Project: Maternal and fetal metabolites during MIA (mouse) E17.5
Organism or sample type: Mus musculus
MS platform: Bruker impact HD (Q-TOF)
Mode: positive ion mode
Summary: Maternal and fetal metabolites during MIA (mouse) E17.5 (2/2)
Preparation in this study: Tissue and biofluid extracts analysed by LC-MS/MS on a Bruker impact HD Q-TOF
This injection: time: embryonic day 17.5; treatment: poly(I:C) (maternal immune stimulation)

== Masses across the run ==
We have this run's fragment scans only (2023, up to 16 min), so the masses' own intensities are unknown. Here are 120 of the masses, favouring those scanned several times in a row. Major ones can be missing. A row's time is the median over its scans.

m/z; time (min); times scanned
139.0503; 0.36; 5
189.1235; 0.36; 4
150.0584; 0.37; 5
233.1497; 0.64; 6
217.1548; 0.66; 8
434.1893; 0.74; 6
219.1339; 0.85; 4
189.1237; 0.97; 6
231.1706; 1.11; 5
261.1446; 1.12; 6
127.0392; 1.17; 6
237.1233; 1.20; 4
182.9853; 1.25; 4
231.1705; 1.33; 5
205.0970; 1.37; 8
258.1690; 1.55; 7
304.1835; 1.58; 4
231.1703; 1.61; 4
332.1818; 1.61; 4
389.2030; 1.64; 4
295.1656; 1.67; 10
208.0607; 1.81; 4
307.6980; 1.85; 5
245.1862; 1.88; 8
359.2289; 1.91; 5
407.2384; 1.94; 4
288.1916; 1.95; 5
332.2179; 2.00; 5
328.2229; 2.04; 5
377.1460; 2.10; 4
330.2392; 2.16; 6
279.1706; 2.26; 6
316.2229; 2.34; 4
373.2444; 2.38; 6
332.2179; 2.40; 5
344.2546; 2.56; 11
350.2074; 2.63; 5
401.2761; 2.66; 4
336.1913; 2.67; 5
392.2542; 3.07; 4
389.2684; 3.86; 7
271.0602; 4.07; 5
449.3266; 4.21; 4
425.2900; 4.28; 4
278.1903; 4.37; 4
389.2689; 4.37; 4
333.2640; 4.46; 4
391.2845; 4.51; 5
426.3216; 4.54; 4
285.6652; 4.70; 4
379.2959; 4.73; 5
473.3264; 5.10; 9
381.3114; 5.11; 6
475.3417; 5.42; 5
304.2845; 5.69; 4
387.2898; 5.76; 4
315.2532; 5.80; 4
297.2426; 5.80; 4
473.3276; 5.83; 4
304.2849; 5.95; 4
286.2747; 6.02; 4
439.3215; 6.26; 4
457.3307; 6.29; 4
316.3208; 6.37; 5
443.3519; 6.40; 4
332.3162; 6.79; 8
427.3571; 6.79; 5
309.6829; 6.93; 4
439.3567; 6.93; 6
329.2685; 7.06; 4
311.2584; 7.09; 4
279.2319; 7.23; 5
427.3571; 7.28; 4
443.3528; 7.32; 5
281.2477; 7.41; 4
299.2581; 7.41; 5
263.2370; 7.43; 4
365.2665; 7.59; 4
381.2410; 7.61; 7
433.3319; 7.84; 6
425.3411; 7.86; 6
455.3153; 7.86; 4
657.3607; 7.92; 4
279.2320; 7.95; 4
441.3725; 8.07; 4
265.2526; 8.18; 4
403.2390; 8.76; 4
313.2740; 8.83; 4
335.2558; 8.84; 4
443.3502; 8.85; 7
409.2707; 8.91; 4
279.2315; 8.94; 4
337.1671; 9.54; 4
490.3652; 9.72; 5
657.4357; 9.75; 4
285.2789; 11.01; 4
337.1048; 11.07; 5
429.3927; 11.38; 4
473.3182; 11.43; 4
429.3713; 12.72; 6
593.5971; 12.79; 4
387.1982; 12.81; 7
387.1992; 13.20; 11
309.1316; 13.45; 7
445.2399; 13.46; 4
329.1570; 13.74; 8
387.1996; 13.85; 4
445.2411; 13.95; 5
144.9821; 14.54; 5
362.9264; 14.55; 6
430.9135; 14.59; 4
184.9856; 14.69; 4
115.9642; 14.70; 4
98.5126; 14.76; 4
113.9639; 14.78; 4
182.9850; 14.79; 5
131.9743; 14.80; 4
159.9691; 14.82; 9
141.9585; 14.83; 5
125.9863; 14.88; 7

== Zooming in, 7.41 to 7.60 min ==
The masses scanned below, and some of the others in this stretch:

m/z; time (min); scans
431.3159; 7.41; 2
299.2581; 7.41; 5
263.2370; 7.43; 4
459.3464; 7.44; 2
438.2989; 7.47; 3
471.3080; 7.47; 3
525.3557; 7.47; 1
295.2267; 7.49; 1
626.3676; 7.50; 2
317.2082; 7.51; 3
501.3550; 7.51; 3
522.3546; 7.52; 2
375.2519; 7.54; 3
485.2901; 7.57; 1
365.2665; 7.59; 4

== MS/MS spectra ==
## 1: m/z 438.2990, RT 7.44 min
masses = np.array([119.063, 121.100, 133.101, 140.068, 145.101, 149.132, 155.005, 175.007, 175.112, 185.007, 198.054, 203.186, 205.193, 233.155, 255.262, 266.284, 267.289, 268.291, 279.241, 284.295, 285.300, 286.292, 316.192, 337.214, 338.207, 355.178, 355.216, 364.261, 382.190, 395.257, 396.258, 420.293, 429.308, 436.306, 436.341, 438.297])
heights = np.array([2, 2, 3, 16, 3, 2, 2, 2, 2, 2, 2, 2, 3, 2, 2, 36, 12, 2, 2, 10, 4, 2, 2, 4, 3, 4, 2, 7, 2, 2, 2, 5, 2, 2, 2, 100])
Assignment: Tentatively the lipid LPE O-16:1 (C21H44NO6P, [M+H]+).
Peak assignments: 121.100: C9H13+; 133.101: C10H13+; 145.101: C11H13+; 149.132: C11H17+; 175.112: C12H15O+; 233.155: C15H21O2+; 266.284: C18H36N+ (C3H9O6P lost); 284.295: C18H38NO+ (C3H7O5P lost); 337.214: C16H34O5P+ (C5H11NO lost); 338.207: C15H33NO5P+ (C6H12O lost); 364.261: C18H39NO4P+ (C3H6O2 lost); 395.257: C19H40O6P+ (C2H5N lost); 438.297: C21H45NO6P+ precursor

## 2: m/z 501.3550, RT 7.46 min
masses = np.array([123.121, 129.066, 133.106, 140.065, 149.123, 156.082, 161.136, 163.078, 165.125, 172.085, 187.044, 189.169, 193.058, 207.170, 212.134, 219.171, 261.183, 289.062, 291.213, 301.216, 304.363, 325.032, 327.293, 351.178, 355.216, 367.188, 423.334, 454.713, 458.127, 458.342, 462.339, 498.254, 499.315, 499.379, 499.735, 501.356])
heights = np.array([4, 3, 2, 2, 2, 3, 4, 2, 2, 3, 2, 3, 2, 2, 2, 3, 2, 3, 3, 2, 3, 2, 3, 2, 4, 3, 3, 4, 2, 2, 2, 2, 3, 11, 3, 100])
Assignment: Fragments with one fitting formula: 156.082 C11H10N+.

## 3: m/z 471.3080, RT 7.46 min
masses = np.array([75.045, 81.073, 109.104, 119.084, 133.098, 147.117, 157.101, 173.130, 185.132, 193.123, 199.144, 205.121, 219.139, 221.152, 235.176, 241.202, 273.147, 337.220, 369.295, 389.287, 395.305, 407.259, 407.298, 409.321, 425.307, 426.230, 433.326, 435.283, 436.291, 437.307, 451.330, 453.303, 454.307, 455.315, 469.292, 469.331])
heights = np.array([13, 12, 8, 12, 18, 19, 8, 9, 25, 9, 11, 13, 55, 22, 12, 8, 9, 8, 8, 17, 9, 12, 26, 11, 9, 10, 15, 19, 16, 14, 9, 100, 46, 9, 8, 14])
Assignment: C29H43O5+; most likely C29H42O5 as [M+H]+. No structure assigned. This scan alone may not settle the call.
Peak assignments: 75.045: C3H7O2+; 147.117: C11H15+; 157.101: C12H13+; 185.132: C14H17+; 193.123: C12H17O2+; 205.121: C13H17O2+; 219.139: C14H19O2+; 273.147: C17H21O3+ (C12H22O2 lost); 389.287: C28H37O+; 407.259: C27H35O3+; 407.298: C28H39O2+ (CH2O2 + H2O lost); 425.307: C28H41O3+ (CH2O2 lost); 453.303: C29H41O4+ (H2O lost)

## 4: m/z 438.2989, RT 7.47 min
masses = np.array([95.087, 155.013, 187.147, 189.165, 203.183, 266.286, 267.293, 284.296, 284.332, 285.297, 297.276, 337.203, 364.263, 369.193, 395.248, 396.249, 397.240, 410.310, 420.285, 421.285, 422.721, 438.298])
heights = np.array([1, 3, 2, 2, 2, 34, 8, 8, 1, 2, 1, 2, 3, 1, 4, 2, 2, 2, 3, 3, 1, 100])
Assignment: C21H45NO6P+; most likely C21H44NO6P as [M+H]+. No structure assigned. Likely class: Glycerophospholipids.
Peak assignments: 95.087: C7H11+; 189.165: C14H21+; 266.286: C18H36N+ (C3H9O6P lost); 284.296: C18H38NO+ (C3H7O5P lost); 284.332: C19H42N+ (C2H3O6P lost); 364.263: C18H39NO4P+ (C3H6O2 lost); 420.285: C21H43NO5P+ (H2O lost); 438.298: C21H45NO6P+ precursor

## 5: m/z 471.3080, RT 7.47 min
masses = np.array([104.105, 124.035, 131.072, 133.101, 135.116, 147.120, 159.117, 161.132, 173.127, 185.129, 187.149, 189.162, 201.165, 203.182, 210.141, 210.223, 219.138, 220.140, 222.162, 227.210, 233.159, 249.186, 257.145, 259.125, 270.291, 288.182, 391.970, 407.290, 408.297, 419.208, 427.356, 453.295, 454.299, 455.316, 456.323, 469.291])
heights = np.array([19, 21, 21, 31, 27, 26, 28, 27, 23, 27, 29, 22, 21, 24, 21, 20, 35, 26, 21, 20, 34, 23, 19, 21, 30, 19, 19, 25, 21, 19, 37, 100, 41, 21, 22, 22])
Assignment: Ion formula C29H43O5+; adduct and structure open. This scan alone may not settle the call.

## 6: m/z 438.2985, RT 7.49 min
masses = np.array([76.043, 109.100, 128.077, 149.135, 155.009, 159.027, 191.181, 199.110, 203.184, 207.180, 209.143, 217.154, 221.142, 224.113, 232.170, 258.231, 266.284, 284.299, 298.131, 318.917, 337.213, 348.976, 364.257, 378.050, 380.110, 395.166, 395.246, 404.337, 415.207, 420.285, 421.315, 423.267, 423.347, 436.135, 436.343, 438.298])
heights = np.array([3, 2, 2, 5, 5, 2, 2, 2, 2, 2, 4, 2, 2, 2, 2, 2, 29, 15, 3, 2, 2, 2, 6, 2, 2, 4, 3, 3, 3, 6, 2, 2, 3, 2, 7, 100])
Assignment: Tentatively the lipid LPE O-16:1 (C21H44NO6P, [M+H]+).

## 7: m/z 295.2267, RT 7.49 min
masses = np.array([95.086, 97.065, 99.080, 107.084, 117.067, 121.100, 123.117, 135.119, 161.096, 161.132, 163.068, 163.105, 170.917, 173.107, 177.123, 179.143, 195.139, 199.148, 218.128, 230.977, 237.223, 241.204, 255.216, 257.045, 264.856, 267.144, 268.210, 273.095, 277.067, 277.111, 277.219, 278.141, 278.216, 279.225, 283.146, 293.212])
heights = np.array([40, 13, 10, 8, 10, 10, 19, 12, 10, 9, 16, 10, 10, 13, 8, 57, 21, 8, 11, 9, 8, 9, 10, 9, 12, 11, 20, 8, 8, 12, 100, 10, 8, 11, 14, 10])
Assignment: Ion formula C18H31O3+; adduct and structure open.
Peak assignments: 95.086: C7H11+; 97.065: C6H9O+ (C12H22O2 lost); 99.080: C6H11O+ (C12H20O2 lost); 121.100: C9H13+ (C9H18O3 lost); 123.117: C9H15+ (C9H16O3 lost); 161.096: C11H13O+; 161.132: C12H17+ (C6H14O3 lost); 179.143: C12H19O+ (C6H12O2 lost); 195.139: C12H19O2+ (C6H12O lost); 199.148: C15H19+; 237.223: C16H29O+ (C2H2O2 lost); 277.219: C18H29O2+ (H2O lost)

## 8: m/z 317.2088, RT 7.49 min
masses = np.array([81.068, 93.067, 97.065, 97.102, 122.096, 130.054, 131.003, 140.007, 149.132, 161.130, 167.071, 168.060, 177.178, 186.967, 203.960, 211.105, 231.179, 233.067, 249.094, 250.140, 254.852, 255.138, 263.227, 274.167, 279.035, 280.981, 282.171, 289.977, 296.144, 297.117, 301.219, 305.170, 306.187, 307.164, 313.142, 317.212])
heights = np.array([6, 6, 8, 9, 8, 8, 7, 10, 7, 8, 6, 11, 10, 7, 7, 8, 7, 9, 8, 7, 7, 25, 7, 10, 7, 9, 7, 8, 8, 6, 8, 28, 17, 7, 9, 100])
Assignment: Ion formula C18H30NaO3+; adduct and structure open. Another ion of the same compound would help confirm this.

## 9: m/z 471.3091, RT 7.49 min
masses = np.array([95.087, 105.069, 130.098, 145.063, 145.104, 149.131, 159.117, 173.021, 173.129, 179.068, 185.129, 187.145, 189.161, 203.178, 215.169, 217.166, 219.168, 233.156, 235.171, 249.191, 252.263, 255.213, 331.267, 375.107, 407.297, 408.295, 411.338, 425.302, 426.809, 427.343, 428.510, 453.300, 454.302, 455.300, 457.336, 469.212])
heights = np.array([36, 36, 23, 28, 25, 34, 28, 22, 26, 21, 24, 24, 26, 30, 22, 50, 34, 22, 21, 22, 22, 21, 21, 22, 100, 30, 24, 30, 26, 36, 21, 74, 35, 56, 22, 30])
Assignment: Tentative composition C29H43O5+. Some main peaks are unassigned, so the spectrum may be mixed.

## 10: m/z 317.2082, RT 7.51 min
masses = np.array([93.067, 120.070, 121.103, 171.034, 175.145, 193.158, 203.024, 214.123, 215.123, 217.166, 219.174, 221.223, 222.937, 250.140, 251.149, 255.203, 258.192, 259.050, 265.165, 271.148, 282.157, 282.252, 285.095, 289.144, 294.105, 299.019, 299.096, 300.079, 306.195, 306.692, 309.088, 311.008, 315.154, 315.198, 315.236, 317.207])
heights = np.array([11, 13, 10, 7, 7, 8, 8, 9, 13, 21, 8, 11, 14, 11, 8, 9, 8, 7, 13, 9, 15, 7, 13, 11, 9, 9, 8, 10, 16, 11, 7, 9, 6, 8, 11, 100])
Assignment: Ion formula C18H30NaO3+; adduct and structure open. Another ion of the same compound would help confirm this.

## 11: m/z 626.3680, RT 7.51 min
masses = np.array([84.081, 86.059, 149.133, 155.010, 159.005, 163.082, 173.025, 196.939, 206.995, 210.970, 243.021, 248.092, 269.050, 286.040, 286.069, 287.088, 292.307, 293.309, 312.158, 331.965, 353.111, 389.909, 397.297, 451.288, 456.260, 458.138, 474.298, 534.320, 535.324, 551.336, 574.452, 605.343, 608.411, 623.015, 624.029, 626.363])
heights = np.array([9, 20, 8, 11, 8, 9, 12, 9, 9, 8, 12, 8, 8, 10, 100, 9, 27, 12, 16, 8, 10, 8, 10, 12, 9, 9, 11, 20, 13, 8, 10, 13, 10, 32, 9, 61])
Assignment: Fragments with one fitting formula: 149.133 C11H17+, 86.059 C4H8NO+, 84.081 C5H10N+.

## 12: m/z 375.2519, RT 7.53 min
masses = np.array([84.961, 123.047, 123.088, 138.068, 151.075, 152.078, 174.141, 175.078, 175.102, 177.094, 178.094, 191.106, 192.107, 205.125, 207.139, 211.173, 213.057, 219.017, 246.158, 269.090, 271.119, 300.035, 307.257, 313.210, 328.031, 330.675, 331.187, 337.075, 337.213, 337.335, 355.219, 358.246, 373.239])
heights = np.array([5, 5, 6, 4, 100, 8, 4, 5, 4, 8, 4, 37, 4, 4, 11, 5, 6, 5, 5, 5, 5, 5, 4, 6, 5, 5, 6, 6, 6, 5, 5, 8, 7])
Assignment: Tentative composition C23H35O4+.
Peak assignments: 151.075: C9H11O2+; 191.106: C12H15O2+ (C11H20O2 lost); 207.139: C13H19O2+ (C10H16O2 lost)

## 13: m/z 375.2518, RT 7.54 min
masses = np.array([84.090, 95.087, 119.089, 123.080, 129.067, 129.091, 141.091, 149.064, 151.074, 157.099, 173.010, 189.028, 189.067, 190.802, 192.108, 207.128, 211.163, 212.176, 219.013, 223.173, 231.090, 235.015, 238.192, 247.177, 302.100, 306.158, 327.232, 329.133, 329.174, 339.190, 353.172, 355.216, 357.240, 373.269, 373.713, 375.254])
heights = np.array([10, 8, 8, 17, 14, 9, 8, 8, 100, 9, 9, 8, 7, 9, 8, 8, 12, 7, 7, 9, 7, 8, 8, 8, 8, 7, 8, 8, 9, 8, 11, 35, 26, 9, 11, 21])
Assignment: Tentative composition C23H35O4+.
Peak assignments: 95.087: C7H11+; 123.080: C8H11O+; 129.091: C7H13O2+; 141.091: C8H13O2+; 151.074: C9H11O2+; 327.232: C22H31O2+ (CH4O2 lost); 357.240: C23H33O3+ (H2O lost); 375.254: C23H35O4+ precursor

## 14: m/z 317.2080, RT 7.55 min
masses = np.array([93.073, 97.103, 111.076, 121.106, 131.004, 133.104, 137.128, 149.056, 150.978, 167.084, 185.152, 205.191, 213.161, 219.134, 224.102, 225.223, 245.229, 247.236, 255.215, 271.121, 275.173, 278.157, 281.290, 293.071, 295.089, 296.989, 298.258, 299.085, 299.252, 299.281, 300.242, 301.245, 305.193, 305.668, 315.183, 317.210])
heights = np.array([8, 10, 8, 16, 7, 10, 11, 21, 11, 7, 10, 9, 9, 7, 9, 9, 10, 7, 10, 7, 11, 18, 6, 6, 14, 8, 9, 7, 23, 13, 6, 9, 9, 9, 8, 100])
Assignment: Ion formula C18H30NaO3+; adduct and structure open. Another ion of the same compound would help confirm this.

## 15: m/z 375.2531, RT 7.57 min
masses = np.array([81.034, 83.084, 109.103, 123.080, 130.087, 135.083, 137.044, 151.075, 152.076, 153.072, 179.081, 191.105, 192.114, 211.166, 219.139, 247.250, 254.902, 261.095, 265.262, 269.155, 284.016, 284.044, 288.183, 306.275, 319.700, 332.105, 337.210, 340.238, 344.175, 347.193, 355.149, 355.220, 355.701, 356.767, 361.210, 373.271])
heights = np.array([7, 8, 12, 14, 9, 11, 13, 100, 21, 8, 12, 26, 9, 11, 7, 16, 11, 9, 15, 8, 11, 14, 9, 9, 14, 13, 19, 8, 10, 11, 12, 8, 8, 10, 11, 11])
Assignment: Tentative composition C23H35O4+. Some main peaks are unassigned, so the spectrum may be mixed.

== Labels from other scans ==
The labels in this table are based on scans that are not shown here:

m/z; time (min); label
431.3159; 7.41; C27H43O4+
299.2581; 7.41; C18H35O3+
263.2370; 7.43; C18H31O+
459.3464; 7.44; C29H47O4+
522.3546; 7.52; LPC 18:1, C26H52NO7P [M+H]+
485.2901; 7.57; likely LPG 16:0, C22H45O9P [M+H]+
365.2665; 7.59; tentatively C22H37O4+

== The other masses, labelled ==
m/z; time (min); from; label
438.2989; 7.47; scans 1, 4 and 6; tentatively LPE O-16:1, C21H44NO6P [M+H]+
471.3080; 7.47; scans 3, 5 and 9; probably C29H42O5 [M+H]+
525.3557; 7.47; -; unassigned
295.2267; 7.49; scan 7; C18H31O3+
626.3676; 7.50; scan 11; unassigned
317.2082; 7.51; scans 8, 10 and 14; probably C18H30NaO3+
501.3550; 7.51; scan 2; unassigned
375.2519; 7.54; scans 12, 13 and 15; tentatively C23H35O4+